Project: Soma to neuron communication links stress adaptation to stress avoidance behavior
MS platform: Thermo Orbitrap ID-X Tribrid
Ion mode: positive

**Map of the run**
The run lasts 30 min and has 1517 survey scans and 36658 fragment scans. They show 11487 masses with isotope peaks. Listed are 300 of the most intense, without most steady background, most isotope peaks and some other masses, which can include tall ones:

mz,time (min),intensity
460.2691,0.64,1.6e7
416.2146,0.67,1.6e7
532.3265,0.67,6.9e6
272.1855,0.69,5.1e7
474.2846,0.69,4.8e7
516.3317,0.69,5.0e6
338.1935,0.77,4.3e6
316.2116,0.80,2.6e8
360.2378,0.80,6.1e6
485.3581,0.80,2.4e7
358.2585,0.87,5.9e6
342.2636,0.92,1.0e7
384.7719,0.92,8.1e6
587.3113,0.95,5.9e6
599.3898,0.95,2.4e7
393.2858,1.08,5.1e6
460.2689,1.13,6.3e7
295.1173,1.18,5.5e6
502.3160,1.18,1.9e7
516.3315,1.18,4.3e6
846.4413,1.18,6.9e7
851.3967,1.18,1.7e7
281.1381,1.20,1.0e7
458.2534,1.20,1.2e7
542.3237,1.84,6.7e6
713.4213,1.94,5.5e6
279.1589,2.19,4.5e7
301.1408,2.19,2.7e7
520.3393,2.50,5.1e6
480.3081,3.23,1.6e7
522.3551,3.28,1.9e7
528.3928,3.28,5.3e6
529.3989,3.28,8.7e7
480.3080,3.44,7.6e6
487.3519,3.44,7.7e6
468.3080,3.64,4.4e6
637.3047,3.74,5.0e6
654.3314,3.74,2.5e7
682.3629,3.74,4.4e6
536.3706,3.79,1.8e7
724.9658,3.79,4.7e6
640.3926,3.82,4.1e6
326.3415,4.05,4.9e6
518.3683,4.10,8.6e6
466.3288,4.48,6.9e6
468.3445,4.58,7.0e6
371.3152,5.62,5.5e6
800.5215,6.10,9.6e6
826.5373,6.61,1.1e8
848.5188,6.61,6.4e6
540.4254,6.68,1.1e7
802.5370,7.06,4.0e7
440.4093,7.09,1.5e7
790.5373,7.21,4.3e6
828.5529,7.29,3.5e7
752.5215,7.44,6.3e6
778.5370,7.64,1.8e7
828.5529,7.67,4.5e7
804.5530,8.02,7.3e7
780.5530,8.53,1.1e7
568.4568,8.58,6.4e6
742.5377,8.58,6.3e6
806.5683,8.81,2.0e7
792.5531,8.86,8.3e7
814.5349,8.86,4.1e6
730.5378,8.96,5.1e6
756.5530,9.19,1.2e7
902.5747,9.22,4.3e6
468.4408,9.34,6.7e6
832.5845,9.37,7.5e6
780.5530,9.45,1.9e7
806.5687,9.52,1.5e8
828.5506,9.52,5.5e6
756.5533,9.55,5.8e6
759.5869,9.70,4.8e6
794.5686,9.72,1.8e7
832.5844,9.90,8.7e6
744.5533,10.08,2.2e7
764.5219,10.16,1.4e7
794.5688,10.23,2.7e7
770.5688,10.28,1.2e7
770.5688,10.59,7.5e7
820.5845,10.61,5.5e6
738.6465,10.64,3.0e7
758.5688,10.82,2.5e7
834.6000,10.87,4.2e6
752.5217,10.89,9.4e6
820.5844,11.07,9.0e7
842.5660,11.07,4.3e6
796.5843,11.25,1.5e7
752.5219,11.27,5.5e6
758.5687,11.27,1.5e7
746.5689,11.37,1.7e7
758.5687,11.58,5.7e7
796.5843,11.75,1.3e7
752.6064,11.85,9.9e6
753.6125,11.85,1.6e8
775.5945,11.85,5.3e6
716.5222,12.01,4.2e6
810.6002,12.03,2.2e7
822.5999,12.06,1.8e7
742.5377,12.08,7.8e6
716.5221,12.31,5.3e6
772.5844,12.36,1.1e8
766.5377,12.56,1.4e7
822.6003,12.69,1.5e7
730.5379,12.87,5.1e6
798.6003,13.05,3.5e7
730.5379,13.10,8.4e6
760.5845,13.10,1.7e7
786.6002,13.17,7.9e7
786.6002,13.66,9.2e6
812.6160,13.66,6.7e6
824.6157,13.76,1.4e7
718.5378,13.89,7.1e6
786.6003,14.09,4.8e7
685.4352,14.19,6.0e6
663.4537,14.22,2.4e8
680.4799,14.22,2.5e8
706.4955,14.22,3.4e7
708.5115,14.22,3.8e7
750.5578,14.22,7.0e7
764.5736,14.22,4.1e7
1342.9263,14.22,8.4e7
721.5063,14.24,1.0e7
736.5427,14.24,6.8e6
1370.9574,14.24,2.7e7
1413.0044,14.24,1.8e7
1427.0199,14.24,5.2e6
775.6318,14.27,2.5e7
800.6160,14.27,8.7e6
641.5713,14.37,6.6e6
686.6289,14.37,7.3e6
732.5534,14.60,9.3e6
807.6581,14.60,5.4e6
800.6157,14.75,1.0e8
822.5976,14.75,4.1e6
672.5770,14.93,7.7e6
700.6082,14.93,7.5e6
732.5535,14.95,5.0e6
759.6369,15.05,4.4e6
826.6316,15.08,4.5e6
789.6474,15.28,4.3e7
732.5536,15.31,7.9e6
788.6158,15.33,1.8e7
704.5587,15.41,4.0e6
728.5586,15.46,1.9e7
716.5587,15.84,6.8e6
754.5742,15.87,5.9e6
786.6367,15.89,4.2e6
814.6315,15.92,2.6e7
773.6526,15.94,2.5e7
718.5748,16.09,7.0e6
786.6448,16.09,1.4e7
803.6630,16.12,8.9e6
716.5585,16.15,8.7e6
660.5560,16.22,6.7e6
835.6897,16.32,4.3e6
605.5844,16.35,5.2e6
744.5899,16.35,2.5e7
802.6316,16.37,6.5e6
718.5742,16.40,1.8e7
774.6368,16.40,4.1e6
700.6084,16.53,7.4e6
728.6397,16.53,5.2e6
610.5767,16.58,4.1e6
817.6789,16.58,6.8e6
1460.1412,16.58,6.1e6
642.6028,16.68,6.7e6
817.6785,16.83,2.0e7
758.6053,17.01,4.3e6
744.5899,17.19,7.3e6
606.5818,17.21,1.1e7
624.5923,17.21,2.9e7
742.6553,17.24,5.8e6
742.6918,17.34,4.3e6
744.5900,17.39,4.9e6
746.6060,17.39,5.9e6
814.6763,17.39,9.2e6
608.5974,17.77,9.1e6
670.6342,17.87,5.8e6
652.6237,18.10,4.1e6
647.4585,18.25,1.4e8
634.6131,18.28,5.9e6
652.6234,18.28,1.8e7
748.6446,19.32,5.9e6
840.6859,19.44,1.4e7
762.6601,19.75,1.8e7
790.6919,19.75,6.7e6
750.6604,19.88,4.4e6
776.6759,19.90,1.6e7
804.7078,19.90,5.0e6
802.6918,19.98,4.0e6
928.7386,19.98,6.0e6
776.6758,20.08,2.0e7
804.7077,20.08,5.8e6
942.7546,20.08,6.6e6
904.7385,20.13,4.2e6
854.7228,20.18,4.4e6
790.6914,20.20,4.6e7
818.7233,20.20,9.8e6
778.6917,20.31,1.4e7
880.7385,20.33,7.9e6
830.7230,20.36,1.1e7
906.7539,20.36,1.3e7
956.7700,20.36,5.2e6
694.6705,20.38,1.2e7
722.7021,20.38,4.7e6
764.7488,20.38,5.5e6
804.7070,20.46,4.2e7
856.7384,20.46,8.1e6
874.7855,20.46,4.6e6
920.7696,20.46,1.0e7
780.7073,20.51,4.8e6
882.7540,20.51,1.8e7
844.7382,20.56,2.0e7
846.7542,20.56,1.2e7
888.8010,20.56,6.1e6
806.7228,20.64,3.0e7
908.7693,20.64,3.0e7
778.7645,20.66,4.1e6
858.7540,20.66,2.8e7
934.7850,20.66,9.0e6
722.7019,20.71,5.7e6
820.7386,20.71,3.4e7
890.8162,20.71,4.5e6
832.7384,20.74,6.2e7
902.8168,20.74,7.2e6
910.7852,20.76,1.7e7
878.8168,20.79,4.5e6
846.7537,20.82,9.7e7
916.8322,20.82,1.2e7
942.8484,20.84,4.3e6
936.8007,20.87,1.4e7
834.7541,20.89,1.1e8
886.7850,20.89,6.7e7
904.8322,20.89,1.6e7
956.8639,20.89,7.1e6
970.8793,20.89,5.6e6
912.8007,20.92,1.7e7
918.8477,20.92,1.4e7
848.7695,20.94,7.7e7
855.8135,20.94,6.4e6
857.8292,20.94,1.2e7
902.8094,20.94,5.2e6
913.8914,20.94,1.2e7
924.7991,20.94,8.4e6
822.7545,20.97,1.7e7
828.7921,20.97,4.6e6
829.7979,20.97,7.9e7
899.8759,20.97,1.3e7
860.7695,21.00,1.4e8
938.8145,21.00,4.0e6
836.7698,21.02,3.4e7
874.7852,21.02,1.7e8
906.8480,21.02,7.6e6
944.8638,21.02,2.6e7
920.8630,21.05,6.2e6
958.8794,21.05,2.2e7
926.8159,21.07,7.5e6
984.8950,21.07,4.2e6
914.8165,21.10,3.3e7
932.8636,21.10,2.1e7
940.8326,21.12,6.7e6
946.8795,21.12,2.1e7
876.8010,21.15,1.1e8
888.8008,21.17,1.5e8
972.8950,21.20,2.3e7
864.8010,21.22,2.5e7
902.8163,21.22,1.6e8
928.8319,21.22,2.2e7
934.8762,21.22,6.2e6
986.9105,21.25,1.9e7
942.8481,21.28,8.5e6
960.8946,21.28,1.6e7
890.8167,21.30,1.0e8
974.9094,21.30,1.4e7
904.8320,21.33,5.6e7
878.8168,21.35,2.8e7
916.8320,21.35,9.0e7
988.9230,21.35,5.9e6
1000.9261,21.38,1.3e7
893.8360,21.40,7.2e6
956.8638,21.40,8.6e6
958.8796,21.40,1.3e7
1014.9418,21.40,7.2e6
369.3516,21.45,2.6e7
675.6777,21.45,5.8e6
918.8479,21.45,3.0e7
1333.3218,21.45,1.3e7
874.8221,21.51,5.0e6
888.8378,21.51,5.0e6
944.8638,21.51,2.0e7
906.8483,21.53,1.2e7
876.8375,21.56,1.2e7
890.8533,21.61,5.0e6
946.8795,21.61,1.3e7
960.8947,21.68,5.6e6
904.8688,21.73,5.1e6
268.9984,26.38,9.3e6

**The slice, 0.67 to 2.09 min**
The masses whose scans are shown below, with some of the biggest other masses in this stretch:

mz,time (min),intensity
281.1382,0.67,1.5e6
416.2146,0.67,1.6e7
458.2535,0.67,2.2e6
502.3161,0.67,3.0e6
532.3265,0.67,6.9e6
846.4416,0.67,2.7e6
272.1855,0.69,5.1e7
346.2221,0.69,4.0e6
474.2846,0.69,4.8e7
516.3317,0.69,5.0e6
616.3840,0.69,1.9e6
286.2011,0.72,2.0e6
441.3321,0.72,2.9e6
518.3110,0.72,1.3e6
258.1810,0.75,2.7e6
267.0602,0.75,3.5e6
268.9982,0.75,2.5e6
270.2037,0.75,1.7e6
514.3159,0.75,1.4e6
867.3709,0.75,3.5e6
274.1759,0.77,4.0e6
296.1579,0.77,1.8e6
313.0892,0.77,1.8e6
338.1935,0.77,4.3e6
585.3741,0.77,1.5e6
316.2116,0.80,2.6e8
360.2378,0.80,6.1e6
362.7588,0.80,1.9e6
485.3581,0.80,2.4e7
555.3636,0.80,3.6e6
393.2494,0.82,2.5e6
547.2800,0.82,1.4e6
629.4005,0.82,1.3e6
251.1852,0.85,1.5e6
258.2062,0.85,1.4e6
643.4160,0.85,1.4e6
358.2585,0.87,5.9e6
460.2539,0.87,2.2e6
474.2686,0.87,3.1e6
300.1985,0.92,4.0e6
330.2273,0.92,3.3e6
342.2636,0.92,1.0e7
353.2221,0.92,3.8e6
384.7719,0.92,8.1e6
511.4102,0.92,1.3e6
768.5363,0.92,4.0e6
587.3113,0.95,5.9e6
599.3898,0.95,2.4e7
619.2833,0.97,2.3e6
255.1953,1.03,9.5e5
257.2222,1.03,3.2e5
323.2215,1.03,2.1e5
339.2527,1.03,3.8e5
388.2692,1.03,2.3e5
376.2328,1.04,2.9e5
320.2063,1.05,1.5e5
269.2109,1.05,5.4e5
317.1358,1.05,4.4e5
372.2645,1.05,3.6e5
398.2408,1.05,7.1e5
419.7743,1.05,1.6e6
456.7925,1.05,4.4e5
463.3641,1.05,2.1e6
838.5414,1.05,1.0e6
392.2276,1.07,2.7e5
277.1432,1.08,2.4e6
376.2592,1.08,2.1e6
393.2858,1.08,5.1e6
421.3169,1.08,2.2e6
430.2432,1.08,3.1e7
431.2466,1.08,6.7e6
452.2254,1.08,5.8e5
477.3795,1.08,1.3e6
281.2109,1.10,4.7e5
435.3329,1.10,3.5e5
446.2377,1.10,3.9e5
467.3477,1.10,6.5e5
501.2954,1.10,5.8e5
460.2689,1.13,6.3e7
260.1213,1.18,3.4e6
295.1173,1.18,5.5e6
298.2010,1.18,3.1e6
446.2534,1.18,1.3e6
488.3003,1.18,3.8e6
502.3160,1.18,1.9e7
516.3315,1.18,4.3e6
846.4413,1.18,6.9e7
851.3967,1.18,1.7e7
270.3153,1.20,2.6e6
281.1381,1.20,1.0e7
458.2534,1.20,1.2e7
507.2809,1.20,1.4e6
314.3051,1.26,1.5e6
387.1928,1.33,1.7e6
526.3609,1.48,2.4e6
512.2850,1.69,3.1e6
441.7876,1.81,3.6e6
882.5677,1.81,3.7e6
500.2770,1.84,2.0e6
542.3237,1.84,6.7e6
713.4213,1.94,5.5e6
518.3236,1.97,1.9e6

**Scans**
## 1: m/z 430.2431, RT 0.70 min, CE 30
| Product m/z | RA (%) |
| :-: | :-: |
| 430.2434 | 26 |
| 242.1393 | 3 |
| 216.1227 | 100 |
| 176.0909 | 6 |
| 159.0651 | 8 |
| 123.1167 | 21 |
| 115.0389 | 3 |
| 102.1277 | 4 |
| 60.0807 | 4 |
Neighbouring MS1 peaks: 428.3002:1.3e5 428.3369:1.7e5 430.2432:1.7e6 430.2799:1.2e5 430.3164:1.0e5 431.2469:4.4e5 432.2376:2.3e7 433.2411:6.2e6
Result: [M+H]+ of C21H35NO8, probably COC(=O)CCC(=O)OCCN1C(C)(C)CC(OC(=O)CCC(=O)OC)CC1(C)C. (p = 0.77). Class: Carboxylic acids and derivatives.
Possible structures for C21H35NO8 [M+H]+ (probability): COC(=O)CCC(=O)OCCN1C(C)(C)CC(OC(=O)CCC(=O)OC)CC1(C)C 0.77; something else 0.23
Peaks: 430.2434 = C21H36NO8+ (precursor); 216.1227 = C10H18NO4+; 176.0909 = C7H14NO4+; 159.0651 = C7H11O4+; 123.1167 = C9H15+

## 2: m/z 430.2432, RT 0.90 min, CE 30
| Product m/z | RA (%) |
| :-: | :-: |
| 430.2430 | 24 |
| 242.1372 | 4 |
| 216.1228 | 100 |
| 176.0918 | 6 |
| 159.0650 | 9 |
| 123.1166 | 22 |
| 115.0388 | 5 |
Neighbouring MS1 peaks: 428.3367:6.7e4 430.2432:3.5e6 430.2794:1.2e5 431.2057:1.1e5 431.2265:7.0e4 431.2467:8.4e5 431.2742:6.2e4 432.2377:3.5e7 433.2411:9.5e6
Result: [M+H]+ of C21H35NO8, probably COC(=O)CCC(=O)OCCN1C(C)(C)CC(OC(=O)CCC(=O)OC)CC1(C)C. (p = 0.78). Class: Carboxylic acids and derivatives.
Possible structures for C21H35NO8 [M+H]+ (probability): COC(=O)CCC(=O)OCCN1C(C)(C)CC(OC(=O)CCC(=O)OC)CC1(C)C 0.78; something else 0.22
Peaks: 430.2430 = C21H36NO8+ (precursor); 216.1228 = C10H18NO4+; 176.0918 = C7H14NO4+; 159.0650 = C7H11O4+; 123.1166 = C9H15+; 115.0388 = C5H7O3+

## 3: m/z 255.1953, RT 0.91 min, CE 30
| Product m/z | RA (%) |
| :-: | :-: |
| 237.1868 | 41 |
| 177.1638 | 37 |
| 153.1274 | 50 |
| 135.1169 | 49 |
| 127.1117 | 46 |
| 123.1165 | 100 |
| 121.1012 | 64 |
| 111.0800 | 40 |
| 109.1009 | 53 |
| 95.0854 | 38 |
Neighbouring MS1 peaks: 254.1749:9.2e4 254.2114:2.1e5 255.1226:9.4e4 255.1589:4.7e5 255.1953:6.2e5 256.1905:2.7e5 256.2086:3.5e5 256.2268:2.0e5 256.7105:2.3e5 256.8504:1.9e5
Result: C15H27O3+; most likely C15H26O3 as [M+H]+. No structure assigned. (p = 0.94).
Possible structures for C15H26O3 [M+H]+ (probability): 6-Acetoxydihydrotheaspirane, CC(=O)OC1(C)CCCC(C)(C)C12CCC(C)O2 0.13; something else 0.87
Peaks: 177.1638 = C13H21+; 153.1274 = C10H17O+; 135.1169 = C10H15+; 127.1117 = C8H15O+; 123.1165 = C9H15+; 121.1012 = C9H13+; 111.0800 = C7H11O+; 109.1009 = C8H13+; 95.0854 = C7H11+

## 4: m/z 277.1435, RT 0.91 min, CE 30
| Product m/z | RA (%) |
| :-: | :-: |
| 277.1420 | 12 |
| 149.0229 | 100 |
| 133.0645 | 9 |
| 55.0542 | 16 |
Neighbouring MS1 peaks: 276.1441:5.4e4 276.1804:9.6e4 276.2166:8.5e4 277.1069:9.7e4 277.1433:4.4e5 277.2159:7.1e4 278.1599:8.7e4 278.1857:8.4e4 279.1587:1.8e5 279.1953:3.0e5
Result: Composition C16H21O4+; not identified further. (p = 0.97).
Peaks: 277.1420 = C16H21O4+ (precursor); 149.0229 = C8H5O3+; 133.0645 = C9H9O+; 55.0542 = C4H7+

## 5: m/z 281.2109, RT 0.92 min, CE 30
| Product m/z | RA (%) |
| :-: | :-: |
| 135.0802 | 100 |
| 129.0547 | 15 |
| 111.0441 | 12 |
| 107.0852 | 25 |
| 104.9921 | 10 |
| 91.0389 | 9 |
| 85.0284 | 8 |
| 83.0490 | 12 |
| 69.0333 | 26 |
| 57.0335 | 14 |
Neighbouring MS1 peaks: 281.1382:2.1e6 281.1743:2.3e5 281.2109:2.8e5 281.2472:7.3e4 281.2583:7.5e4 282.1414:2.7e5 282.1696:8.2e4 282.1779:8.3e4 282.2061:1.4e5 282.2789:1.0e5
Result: Ion formula probably C17H29O3+. (p = 0.74) The spectrum may be mixed.
Possible structures for C17H28O3 [M+H]+ (probability): Dihydropanaxacol, CCCCCCCC(O)C(O)CC#CC#CC(O)CC 0.12; something else 0.88
Peaks: 135.0802 = C9H11O+; 129.0547 = C6H9O3+; 111.0441 = C6H7O2+; 107.0852 = C8H11+; 91.0389 = C3H7O3+; 85.0284 = C4H5O2+; 83.0490 = C5H7O+; 69.0333 = C4H5O+; 57.0335 = C3H5O+

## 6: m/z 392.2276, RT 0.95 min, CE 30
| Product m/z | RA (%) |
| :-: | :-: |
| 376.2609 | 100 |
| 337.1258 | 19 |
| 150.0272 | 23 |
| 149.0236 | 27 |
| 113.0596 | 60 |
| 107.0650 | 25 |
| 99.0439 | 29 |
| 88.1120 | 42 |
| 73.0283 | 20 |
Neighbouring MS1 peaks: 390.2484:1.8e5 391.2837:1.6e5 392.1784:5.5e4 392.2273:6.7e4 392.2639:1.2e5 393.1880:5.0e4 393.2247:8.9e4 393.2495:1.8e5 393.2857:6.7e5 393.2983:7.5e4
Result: Low-mass fragments fit 113.0596 C6H9O2+, 99.0439 C5H7O2+, 88.1120 C5H14N+, 73.0283 C3H5O2+. No confident formula. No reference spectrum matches. The spectrum may be mixed.

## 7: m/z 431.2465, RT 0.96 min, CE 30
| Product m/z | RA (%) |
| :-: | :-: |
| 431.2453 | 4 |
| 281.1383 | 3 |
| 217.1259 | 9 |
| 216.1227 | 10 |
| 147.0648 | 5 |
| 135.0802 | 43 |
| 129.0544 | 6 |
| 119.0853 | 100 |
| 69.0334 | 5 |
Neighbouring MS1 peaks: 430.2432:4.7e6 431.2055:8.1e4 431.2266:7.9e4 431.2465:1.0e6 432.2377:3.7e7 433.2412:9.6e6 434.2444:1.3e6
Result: [M+H]+ of C21H35NO8, probably COC(=O)CCC(=O)OCCN1C(C)(C)CC(OC(=O)CCC(=O)OC)CC1(C)C. What was isolated is the M+1 isotope of that ion. (p = 0.73)

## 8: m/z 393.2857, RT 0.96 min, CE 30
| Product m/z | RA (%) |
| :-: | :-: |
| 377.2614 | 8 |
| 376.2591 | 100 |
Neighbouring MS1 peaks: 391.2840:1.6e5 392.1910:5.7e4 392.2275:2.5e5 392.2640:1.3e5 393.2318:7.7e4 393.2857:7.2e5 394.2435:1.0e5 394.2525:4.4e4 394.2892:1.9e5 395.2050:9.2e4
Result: Ion formula probably C21H37N4O3+. (p = 0.69).
Peaks: 376.2591 = C21H34N3O3+

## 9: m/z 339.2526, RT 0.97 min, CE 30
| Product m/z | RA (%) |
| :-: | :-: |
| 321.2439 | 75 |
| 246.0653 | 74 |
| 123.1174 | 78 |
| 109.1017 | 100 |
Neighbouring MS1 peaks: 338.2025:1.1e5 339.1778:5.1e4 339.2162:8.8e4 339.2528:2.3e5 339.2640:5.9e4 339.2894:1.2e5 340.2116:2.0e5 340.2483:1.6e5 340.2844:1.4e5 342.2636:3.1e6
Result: Composition C20H35O4+; not identified further. (p = 0.93).
Possible structures for C20H34O4 [M+H]+ (probability): Nuapapuin a methyl ester, COC(=O)C(C)C1CCC(C)(CCC2=C(C)CCCC2(C)C)OO1 0.26; something else 0.74
Peaks: 123.1174 = C9H15+; 109.1017 = C8H13+

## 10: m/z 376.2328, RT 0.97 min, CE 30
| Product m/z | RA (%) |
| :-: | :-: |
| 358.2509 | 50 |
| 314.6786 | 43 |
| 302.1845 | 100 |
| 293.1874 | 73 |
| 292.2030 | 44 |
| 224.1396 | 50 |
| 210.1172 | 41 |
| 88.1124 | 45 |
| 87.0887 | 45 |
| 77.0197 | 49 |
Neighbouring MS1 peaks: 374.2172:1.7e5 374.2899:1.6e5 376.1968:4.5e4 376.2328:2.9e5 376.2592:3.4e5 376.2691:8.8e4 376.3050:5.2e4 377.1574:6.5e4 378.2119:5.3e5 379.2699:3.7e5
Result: Ion formula probably C18H34NO7+. Another ion of the same compound would help confirm this. The spectrum may be mixed.

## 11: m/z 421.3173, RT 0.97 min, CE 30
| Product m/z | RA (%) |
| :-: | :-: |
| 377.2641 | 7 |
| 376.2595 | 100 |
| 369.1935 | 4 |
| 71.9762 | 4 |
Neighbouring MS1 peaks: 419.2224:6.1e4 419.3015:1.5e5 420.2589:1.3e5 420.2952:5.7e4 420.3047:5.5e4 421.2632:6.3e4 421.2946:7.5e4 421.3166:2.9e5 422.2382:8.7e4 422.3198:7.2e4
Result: Ion formula probably C23H41N4O3+. A better scan would help confirm this. (p = 0.83).
Peaks: 376.2595 = C21H34N3O3+

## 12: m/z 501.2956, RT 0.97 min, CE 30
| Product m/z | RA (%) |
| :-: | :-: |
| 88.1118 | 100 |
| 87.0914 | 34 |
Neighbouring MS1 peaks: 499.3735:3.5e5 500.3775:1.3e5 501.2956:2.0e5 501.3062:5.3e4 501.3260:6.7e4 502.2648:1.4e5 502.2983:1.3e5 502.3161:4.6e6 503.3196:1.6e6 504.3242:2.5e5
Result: Formula candidates: C28H41N2O6+ 0.58. If C28H41N2O6+: fragments: 88.1118 C5H14N+, 87.0914 C4H11N2+. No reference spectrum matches.

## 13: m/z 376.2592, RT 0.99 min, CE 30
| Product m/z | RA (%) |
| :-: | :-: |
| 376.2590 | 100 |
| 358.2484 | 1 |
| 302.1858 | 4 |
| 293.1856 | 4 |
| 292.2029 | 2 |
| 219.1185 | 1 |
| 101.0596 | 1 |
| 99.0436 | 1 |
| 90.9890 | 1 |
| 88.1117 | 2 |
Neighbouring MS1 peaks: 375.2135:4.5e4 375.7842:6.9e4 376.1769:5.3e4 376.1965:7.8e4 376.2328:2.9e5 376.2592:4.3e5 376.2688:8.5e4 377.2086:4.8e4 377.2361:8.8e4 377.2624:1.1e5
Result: Appears at about the same time as scan 8, and together they fit one molecule, C21H33N3O3, as [M+NH4]+ there and [M+H]+ here. That would make the ion C21H34N3O3+.
Peaks: 376.2590 = C21H34N3O3+ (precursor); 358.2484 = C21H32N3O2+; 302.1858 = C17H24N3O2+; 293.1856 = C16H25N2O3+; 292.2029 = C18H28O3+•; 101.0596 = C5H9O2+; 99.0436 = C5H7O2+; 88.1117 = C5H14N+

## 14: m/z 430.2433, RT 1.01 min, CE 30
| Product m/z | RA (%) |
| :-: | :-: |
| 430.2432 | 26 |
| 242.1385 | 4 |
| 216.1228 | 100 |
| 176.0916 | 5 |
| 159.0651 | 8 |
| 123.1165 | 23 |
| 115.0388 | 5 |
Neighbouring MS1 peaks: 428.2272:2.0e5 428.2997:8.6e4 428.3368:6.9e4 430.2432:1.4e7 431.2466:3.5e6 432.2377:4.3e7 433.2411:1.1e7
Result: [M+H]+ of C21H35NO8, probably COC(=O)CCC(=O)OCCN1C(C)(C)CC(OC(=O)CCC(=O)OC)CC1(C)C. (p = 0.78). Class: Carboxylic acids and derivatives.
Possible structures for C21H35NO8 [M+H]+ (probability): COC(=O)CCC(=O)OCCN1C(C)(C)CC(OC(=O)CCC(=O)OC)CC1(C)C 0.78; something else 0.22
Peaks: 430.2432 = C21H36NO8+ (precursor); 242.1385 = C12H20NO4+; 216.1228 = C10H18NO4+; 176.0916 = C7H14NO4+; 159.0651 = C7H11O4+; 123.1165 = C9H15+; 115.0388 = C5H7O3+

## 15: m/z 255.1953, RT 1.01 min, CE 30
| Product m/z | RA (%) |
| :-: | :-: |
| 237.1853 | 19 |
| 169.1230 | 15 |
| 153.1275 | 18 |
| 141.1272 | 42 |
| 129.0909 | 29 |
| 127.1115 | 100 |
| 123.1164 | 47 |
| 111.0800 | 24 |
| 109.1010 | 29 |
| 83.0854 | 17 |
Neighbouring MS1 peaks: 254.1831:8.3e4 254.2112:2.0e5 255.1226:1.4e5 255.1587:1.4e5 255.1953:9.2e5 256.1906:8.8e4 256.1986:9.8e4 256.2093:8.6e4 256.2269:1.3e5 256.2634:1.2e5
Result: Composition C15H27O3+; not identified further. (p = 1.00).
Peaks: 237.1853 = C15H25O2+; 169.1230 = C10H17O2+; 153.1275 = C10H17O+; 141.1272 = C9H17O+; 129.0909 = C7H13O2+; 127.1115 = C8H15O+; 123.1164 = C9H15+; 111.0800 = C7H11O+; 109.1010 = C8H13+; 83.0854 = C6H11+

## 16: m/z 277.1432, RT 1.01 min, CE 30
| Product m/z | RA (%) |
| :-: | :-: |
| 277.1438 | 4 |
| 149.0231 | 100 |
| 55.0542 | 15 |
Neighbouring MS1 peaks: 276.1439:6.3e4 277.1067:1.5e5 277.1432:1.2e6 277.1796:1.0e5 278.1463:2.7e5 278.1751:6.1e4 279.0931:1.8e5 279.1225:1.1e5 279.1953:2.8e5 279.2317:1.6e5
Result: Composition C16H21O4+; not identified further. (p = 0.96).
Peaks: 277.1438 = C16H21O4+ (precursor); 149.0231 = C8H5O3+; 55.0542 = C4H7+

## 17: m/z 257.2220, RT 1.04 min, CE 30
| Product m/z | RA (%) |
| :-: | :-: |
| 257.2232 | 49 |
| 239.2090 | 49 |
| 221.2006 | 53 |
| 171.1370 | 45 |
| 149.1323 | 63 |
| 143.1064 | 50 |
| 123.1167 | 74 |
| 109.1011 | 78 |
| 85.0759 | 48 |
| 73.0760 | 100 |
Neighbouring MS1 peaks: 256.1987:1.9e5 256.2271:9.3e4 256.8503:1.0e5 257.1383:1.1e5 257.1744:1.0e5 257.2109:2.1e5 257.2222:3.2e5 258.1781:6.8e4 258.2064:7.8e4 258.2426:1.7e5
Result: Mass differences fit 2 H2O to 221.2006. Formula candidates: C14H29N2O2+ 0.91. If right, neutral C14H28N2O2, [M+H]+. If C14H29N2O2+: assigned ions: 221.2006 C14H25N2+, 171.1370 C10H19O2+, 149.1323 C11H17+, 143.1064 C8H15O2+, 123.1167 C9H15+, 109.1011 C8H13+, 85.0759 C4H9N2+, 73.0760 C3H9N2+. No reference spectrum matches. The spectrum may be mixed.

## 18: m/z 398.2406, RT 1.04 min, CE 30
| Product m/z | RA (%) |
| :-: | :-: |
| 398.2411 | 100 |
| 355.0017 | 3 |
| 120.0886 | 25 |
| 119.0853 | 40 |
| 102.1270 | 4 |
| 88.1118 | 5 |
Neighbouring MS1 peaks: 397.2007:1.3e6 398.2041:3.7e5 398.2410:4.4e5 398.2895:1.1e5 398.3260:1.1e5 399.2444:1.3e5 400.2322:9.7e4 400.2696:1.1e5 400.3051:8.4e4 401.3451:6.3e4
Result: Appears at about the same time as scan 8, and the two masses fit one molecule, C21H33N3O3, as [M+NH4]+ there and [M+Na]+ here. That would make the ion C21H33N3NaO3+.
Peaks: 398.2411 = C21H33N3NaO3+ (precursor); 119.0853 = C9H11+; 102.1270 = C6H16N+; 88.1118 = C5H14N+

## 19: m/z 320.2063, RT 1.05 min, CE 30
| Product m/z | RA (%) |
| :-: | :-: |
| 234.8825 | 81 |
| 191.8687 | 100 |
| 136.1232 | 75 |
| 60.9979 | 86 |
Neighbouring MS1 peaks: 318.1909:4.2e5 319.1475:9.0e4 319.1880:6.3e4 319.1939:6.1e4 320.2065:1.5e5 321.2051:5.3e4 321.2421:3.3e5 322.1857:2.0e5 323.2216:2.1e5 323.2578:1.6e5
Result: Ion formula probably C15H30NO6+. A better scan would help confirm this. Much of the strong signal is not assigned to this ion.

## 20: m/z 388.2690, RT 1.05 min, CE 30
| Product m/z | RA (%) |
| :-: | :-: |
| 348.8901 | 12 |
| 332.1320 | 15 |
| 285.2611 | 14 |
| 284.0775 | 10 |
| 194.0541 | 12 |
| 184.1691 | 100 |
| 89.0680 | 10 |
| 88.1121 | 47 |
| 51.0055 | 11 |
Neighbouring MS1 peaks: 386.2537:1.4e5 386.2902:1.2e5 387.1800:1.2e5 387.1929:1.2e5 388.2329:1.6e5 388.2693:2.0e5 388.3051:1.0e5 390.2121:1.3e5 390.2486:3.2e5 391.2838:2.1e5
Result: Low-mass fragments fit 88.1121 C5H14N+. Formula candidates: C20H38NO6+ 0.48. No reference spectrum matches. The spectrum may be mixed.

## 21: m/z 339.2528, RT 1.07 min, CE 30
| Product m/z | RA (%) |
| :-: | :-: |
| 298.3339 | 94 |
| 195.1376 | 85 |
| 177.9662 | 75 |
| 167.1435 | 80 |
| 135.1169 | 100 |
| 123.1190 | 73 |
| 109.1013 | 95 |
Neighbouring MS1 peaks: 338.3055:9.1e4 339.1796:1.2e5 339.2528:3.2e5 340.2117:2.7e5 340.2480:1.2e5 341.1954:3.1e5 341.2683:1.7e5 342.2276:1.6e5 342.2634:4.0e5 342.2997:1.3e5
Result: Composition C20H35O4+; not identified further. (p = 0.92).
Peaks: 195.1376 = C12H19O2+; 167.1435 = C11H19O+; 135.1169 = C10H15+; 109.1013 = C8H13+

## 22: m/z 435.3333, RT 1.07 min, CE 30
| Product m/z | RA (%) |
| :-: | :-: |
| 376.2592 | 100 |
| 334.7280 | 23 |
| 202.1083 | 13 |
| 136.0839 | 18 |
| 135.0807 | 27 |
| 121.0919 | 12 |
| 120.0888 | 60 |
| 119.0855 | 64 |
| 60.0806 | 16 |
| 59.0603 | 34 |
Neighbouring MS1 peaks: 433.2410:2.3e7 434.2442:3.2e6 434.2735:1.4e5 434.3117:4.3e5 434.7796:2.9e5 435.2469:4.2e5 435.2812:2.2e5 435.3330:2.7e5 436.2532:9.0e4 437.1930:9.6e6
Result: Mass differences fit C3H9N to 376.2592. Low-mass fragments fit 119.0855 C9H11+, 60.0806 C3H10N+, 59.0603 C2H7N2+. Formula candidates: C24H43N4O3+ 0.09. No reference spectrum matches. The spectrum may be mixed.

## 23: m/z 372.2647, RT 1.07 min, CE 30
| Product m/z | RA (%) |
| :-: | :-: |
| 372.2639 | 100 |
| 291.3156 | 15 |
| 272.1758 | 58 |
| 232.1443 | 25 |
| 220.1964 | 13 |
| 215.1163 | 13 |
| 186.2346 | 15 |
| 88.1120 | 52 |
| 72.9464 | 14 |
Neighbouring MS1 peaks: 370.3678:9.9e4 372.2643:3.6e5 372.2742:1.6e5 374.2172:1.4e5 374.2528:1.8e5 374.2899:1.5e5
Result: Low-mass fragments fit 88.1120 C5H14N+. Formula candidates: C22H34N3O2+ 0.33. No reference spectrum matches.

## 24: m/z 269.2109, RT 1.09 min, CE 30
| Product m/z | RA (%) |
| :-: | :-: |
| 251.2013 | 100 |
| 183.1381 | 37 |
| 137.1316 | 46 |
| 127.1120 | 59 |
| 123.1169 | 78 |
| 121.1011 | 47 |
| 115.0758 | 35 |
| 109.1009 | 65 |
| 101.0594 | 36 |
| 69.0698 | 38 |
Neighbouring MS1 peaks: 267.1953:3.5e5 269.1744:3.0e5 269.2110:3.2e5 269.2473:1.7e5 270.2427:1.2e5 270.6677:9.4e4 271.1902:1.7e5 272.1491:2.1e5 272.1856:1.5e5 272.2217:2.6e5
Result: C16H29O3+; most likely C16H28O3 as [M+H]+. No structure assigned. (p = 0.71) The spectrum may be mixed.
Possible structures for C16H28O3 [M+H]+ (probability): NP45, CC1(C)CCCC2(C)C1CCC(C)(O)C2CC(=O)O 0.08; CC1C(O)CC2(C)CC3(CC12C)OCC(C)(C)CO3 0.05; CC1(C)CCCC2(C)C1CCC1(OCCO1)C2CO 0.03; something else 0.84
Peaks: 183.1381 = C11H19O2+; 137.1316 = C10H17+; 127.1120 = C8H15O+; 123.1169 = C9H15+; 121.1011 = C9H13+; 115.0758 = C6H11O2+; 109.1009 = C8H13+; 101.0594 = C5H9O2+; 69.0698 = C5H9+

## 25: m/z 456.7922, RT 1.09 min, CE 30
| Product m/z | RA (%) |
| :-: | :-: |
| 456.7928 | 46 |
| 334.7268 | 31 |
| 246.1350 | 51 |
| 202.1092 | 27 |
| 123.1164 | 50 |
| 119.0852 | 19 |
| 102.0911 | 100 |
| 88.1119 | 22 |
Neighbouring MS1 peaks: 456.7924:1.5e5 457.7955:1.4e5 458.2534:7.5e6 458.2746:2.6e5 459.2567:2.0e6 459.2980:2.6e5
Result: Low-mass fragments fit 123.1164 C9H15+, 119.0852 C9H11+, 102.0911 C5H12NO+, 88.1119 C5H14N+. No confident formula. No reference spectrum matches.

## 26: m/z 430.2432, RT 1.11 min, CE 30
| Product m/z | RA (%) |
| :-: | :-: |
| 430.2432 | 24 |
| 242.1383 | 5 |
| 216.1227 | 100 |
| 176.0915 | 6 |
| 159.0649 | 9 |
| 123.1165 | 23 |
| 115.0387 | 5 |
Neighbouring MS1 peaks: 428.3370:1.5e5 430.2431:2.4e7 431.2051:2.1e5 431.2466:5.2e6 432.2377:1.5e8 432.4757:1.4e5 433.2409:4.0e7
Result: Composition C21H36NO8+; not identified further. (p = 0.99).
Peaks: 430.2432 = C21H36NO8+ (precursor); 242.1383 = C12H20NO4+; 216.1227 = C10H18NO4+; 176.0915 = C7H14NO4+; 159.0649 = C7H11O4+; 123.1165 = C9H15+; 115.0387 = C5H7O3+

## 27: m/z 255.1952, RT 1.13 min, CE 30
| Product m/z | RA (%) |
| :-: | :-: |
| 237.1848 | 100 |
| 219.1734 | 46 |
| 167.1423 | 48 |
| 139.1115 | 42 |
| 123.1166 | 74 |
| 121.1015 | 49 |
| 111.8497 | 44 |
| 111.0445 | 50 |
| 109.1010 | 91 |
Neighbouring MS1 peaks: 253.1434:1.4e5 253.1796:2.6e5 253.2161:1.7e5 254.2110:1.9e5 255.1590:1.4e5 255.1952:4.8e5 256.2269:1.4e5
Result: Composition C15H27O3+; not identified further. (p = 1.00).
Peaks: 237.1848 = C15H25O2+; 219.1734 = C15H23O+; 167.1423 = C11H19O+; 139.1115 = C9H15O+; 123.1166 = C9H15+; 121.1015 = C9H13+; 111.0445 = C6H7O2+; 109.1010 = C8H13+

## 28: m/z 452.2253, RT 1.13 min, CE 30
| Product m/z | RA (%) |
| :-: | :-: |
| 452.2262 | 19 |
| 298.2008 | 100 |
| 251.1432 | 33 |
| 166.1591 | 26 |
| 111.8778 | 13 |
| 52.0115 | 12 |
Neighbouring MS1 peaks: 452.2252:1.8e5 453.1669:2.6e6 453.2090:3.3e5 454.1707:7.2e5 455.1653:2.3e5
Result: This mass peaks at the same time as that of scan 1, and together they fit one molecule, C21H35NO8, as [M+H]+ there and [M+Na]+ here. The ion is then C21H35NNaO8+.
Possible structures for C21H35NO8 [M+Na]+ (probability): COC(=O)CCC(=O)OCCN1C(C)(C)CC(OC(=O)CCC(=O)OC)CC1(C)C 0.37; something else 0.63
Peaks: 452.2262 = C21H35NNaO8+ (precursor); 298.2008 = C16H28NO4+; 251.1432 = C18H19O+; 166.1591 = C11H20N+

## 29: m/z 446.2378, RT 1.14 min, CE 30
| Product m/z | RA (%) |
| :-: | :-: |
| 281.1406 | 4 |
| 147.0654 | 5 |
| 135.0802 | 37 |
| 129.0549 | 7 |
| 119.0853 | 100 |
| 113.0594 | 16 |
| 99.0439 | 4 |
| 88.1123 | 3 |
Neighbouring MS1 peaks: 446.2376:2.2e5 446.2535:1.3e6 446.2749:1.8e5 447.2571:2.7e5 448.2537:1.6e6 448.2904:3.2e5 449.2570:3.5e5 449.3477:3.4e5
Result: Formula candidates: C21H36NO9+ 0.76. If right, neutral C21H32O9, [M+NH4]+. If C21H36NO9+: assigned ions: 147.0654 C6H11O4+, 135.0802 C9H11O+, 129.0549 C6H9O3+, 119.0853 C9H11+, 113.0594 C6H9O2+. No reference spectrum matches. The spectrum may be mixed.

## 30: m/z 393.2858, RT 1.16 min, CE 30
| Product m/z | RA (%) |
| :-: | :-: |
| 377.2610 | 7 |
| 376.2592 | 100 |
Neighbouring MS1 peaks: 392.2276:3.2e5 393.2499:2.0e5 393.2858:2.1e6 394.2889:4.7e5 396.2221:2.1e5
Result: Ion formula probably C21H37N4O3+. (p = 0.68).
Peaks: 376.2592 = C21H34N3O3+

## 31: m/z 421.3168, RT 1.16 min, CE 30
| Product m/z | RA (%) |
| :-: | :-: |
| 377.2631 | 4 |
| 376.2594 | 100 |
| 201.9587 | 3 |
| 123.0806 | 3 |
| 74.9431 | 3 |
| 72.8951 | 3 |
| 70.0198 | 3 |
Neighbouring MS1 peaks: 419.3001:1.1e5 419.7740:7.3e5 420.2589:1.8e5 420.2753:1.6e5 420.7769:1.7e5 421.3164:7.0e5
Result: Ion formula probably C23H41N4O3+. (p = 0.83).
Peaks: 376.2594 = C21H34N3O3+

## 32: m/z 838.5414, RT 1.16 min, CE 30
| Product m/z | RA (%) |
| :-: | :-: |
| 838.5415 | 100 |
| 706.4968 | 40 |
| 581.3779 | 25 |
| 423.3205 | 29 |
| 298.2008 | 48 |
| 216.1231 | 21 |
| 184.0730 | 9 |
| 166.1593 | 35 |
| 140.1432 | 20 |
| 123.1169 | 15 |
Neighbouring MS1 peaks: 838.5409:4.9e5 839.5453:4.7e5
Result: Mass differences fit C5H8O4 to 706.4968. Low-mass fragments fit 140.1432 C9H18N+, 123.1169 C9H15+. No confident formula. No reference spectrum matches.

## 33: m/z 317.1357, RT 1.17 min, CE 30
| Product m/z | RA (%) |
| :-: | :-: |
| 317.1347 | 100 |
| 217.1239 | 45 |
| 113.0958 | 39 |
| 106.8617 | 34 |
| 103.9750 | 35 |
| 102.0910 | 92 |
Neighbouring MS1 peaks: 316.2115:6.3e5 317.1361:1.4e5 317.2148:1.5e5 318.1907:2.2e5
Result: Ion formula probably C16H22NaO5+. Another ion of the same compound would help confirm this. The spectrum may be mixed.

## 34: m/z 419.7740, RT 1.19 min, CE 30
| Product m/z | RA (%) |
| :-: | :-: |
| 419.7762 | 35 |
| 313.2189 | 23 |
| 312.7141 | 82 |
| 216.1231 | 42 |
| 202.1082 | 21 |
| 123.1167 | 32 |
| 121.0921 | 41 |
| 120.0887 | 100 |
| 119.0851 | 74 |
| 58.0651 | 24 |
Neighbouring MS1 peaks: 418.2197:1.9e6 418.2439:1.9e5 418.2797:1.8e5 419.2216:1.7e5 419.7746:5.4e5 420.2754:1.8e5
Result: Likely multiply charged ion. Another ion of the same compound would help confirm this. (p = 0.90)

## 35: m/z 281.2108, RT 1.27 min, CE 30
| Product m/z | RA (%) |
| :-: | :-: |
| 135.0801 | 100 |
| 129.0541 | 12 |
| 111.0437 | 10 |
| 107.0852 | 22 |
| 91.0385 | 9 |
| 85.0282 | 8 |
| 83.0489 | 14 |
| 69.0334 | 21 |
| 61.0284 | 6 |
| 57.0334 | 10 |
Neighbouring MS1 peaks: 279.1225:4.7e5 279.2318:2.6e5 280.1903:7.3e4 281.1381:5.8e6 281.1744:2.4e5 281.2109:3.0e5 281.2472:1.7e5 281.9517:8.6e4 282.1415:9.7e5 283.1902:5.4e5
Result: Ion formula probably C17H29O3+. (p = 0.74) The spectrum may be mixed.
Possible structures for C17H28O3 [M+H]+ (probability): Dihydropanaxacol, CCCCCCCC(O)C(O)CC#CC#CC(O)CC 0.12; something else 0.88
Peaks: 135.0801 = C9H11O+; 129.0541 = C6H9O3+; 111.0437 = C6H7O2+; 107.0852 = C8H11+; 91.0385 = C3H7O3+; 85.0282 = C4H5O2+; 83.0489 = C5H7O+; 69.0334 = C4H5O+; 61.0284 = C2H5O2+; 57.0334 = C3H5O+

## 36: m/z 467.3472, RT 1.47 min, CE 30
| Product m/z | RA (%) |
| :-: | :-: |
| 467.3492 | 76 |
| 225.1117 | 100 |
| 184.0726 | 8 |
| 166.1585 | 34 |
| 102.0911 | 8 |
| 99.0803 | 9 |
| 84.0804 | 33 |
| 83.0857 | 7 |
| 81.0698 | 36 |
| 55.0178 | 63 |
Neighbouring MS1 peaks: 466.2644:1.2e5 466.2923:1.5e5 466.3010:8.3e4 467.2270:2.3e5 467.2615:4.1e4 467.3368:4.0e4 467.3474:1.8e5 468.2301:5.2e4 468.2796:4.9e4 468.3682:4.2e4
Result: Ion formula probably C26H47N2O5+. Another ion of the same compound would help confirm this. (p = 0.66) The spectrum may be mixed.
Peaks: 467.3492 = C26H47N2O5+ (precursor); 225.1117 = C12H17O4+; 166.1585 = C11H20N+; 102.0911 = C5H12NO+; 99.0803 = C6H11O+; 84.0804 = C5H10N+; 83.0857 = C6H11+; 81.0698 = C6H9+; 55.0178 = C3H3O+

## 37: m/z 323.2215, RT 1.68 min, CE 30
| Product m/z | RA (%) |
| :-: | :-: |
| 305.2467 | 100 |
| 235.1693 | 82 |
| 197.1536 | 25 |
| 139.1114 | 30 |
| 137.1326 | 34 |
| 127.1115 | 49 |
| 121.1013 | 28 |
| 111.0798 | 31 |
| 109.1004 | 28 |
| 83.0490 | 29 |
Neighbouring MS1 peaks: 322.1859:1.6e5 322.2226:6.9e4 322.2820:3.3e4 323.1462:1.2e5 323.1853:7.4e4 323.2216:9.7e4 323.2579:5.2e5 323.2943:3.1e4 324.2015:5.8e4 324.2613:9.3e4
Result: Composition C19H31O4+; not identified further. A better scan would help confirm this. (p = 0.97) The spectrum may be mixed.
Peaks: 235.1693 = C15H23O2+; 197.1536 = C12H21O2+; 139.1114 = C9H15O+; 137.1326 = C10H17+; 127.1115 = C8H15O+; 121.1013 = C9H13+; 111.0798 = C7H11O+; 109.1004 = C8H13+; 83.0490 = C5H7O+

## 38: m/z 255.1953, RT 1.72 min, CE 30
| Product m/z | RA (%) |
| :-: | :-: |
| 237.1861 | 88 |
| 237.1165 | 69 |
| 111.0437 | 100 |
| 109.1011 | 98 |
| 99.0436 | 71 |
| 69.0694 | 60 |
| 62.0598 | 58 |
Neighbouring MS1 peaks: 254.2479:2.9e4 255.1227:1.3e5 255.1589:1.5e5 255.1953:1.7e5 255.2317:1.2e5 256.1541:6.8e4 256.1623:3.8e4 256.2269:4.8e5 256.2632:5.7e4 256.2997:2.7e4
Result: Composition C15H27O3+; not identified further. (p = 0.93).
Possible structures for C15H26O3 [M+H]+ (probability): 4-(6-methyl-4-oxoheptan-2-yl)cyclohexane-1-carboxylic acid, CC(C)CC(=O)CC(C)C1CCC(C(=O)O)CC1 0.13; Homalomenol C, CC(C)C1CCC2(C)C1C1OC2(O)CCC1(C)O 0.04; ethyl 5-(3-ethylcyclohexyl)-4-oxopentanoate, CCOC(=O)CCC(=O)CC1CCCC(CC)C1 0.04; something else 0.79
Peaks: 111.0437 = C6H7O2+; 109.1011 = C8H13+; 99.0436 = C5H7O2+; 69.0694 = C5H9+

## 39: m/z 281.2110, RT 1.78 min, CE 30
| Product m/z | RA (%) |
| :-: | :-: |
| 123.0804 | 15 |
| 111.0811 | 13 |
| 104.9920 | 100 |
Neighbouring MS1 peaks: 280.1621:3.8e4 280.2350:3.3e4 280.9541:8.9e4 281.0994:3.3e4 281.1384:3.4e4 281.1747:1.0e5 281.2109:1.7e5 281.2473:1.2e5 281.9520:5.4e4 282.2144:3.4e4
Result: Composition C17H29O3+; not identified further. A better scan would help confirm this. Much of the strong signal is not assigned to this ion. The spectrum may be mixed.

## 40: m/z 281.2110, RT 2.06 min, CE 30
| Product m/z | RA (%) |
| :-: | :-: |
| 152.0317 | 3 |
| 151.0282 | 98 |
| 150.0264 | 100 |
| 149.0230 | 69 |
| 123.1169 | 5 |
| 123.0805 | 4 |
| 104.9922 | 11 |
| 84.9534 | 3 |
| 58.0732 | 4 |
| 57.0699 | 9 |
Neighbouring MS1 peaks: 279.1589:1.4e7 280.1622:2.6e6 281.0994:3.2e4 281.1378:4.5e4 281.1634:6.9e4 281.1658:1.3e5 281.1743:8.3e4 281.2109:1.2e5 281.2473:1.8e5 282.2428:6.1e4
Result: Low-mass fragments fit 123.1169 C9H15+, 57.0699 C4H9+. No confident formula. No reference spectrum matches. The spectrum may be mixed.

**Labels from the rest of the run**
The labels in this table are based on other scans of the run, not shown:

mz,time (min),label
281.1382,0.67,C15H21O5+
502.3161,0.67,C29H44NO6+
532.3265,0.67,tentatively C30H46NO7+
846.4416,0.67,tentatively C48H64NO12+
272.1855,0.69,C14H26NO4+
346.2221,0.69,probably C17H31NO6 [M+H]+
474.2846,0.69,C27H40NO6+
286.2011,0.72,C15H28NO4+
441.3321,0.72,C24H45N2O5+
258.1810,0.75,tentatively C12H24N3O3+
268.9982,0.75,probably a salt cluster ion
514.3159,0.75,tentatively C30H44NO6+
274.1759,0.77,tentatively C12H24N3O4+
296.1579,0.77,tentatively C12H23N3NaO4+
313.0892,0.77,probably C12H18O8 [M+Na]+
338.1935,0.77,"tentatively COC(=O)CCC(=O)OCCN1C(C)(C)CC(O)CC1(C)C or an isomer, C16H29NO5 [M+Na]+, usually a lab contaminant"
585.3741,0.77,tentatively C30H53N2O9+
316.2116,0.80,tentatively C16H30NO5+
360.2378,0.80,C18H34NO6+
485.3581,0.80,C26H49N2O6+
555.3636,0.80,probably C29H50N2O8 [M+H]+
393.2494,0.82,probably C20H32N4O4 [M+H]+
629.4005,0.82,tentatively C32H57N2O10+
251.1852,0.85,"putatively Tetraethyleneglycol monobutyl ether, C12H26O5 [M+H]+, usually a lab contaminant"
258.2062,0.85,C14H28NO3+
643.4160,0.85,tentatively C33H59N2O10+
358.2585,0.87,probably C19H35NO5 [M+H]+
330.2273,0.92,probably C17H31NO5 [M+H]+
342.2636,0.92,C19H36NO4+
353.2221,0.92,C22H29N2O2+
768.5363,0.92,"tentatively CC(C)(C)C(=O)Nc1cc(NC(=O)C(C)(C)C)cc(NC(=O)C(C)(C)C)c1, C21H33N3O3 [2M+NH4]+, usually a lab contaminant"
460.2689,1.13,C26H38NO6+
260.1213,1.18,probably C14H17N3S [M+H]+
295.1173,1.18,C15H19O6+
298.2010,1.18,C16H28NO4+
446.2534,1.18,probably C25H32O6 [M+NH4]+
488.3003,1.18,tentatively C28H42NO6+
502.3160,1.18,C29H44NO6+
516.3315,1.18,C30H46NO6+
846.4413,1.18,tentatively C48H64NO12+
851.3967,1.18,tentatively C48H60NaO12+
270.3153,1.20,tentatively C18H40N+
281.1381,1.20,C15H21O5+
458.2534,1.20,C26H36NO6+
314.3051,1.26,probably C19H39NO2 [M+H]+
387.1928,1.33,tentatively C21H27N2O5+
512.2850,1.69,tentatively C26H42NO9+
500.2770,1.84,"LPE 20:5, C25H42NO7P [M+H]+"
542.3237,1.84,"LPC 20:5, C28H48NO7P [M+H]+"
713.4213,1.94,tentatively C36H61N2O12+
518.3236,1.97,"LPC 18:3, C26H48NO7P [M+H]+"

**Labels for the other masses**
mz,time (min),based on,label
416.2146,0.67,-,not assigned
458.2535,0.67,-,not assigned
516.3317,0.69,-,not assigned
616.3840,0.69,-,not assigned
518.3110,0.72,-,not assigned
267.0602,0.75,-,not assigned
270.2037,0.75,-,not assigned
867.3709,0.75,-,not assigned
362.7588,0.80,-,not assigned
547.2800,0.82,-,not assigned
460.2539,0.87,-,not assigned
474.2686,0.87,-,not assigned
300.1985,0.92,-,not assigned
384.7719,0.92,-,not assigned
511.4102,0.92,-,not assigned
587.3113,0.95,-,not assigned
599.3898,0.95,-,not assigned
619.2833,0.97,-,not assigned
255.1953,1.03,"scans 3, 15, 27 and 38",probably C15H26O3 [M+H]+
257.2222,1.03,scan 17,not assigned
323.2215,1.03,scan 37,probably C19H31O4+ (the spectrum may be mixed)
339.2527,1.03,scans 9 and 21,C20H35O4+
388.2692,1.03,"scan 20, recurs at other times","not assigned (perhaps background, or a peak's tail)"
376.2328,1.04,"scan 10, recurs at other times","tentatively C18H34NO7+ (the spectrum may be mixed) (perhaps background, or a peak's tail)"
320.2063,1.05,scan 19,tentatively C15H30NO6+ (the spectrum may be mixed)
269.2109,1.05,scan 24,probably C16H28O3 [M+H]+ (the spectrum may be mixed)
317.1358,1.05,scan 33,tentatively C16H22NaO5+ (the spectrum may be mixed)
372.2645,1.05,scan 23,not assigned
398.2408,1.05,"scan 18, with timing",probably [M+Na]+ of the molecule that gives 393.2858 (tentatively C21H33N3O3)
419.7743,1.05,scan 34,probably a multiply charged ion
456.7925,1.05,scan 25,not assigned
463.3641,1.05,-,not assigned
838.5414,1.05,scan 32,not assigned
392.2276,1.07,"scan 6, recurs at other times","not assigned (perhaps background, or a peak's tail)"
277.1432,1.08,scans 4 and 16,C16H21O4+
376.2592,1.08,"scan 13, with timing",probably [M+H]+ of the molecule that gives 393.2858 (tentatively C21H33N3O3)
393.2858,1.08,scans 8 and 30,"tentatively C21H37N4O3+, which with 376.2592 and 398.2408 fits [M+NH4]+ of C21H33N3O3"
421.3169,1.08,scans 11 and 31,tentatively C23H41N4O3+
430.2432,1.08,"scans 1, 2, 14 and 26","likely COC(=O)CCC(=O)OCCN1C(C)(C)CC(OC(=O)CCC(=O)OC)CC1(C)C, C21H35NO8 [M+H]+, usually a lab contaminant"
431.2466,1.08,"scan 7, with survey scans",probably an isotope peak of 430.2432
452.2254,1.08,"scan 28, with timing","probably [M+Na]+ of the molecule that gives 430.2432 (C21H35NO8), usually a lab contaminant"
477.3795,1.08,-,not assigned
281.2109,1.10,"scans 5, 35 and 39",tentatively C17H29O3+ (the spectrum may be mixed)
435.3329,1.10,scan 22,not assigned
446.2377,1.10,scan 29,not assigned
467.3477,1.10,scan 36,tentatively C26H47N2O5+ (the spectrum may be mixed)
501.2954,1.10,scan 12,not assigned
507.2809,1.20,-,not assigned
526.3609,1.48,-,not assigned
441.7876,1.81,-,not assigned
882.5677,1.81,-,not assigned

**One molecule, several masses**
- At 1.08 min, 2 masses probably come from one molecule, likely COC(=O)CCC(=O)OCCN1C(C)(C)CC(OC(=O)CCC(=O)OC)CC1(C)C (C21H35NO8), usually a lab contaminant: 430.2432 [M+H]+ and 452.2254 [M+Na]+.
- At 1.08 min, 3 masses probably come from one molecule, C21H33N3O3: 393.2858 [M+NH4]+, 376.2592 [M+H]+ and 398.2408 [M+Na]+.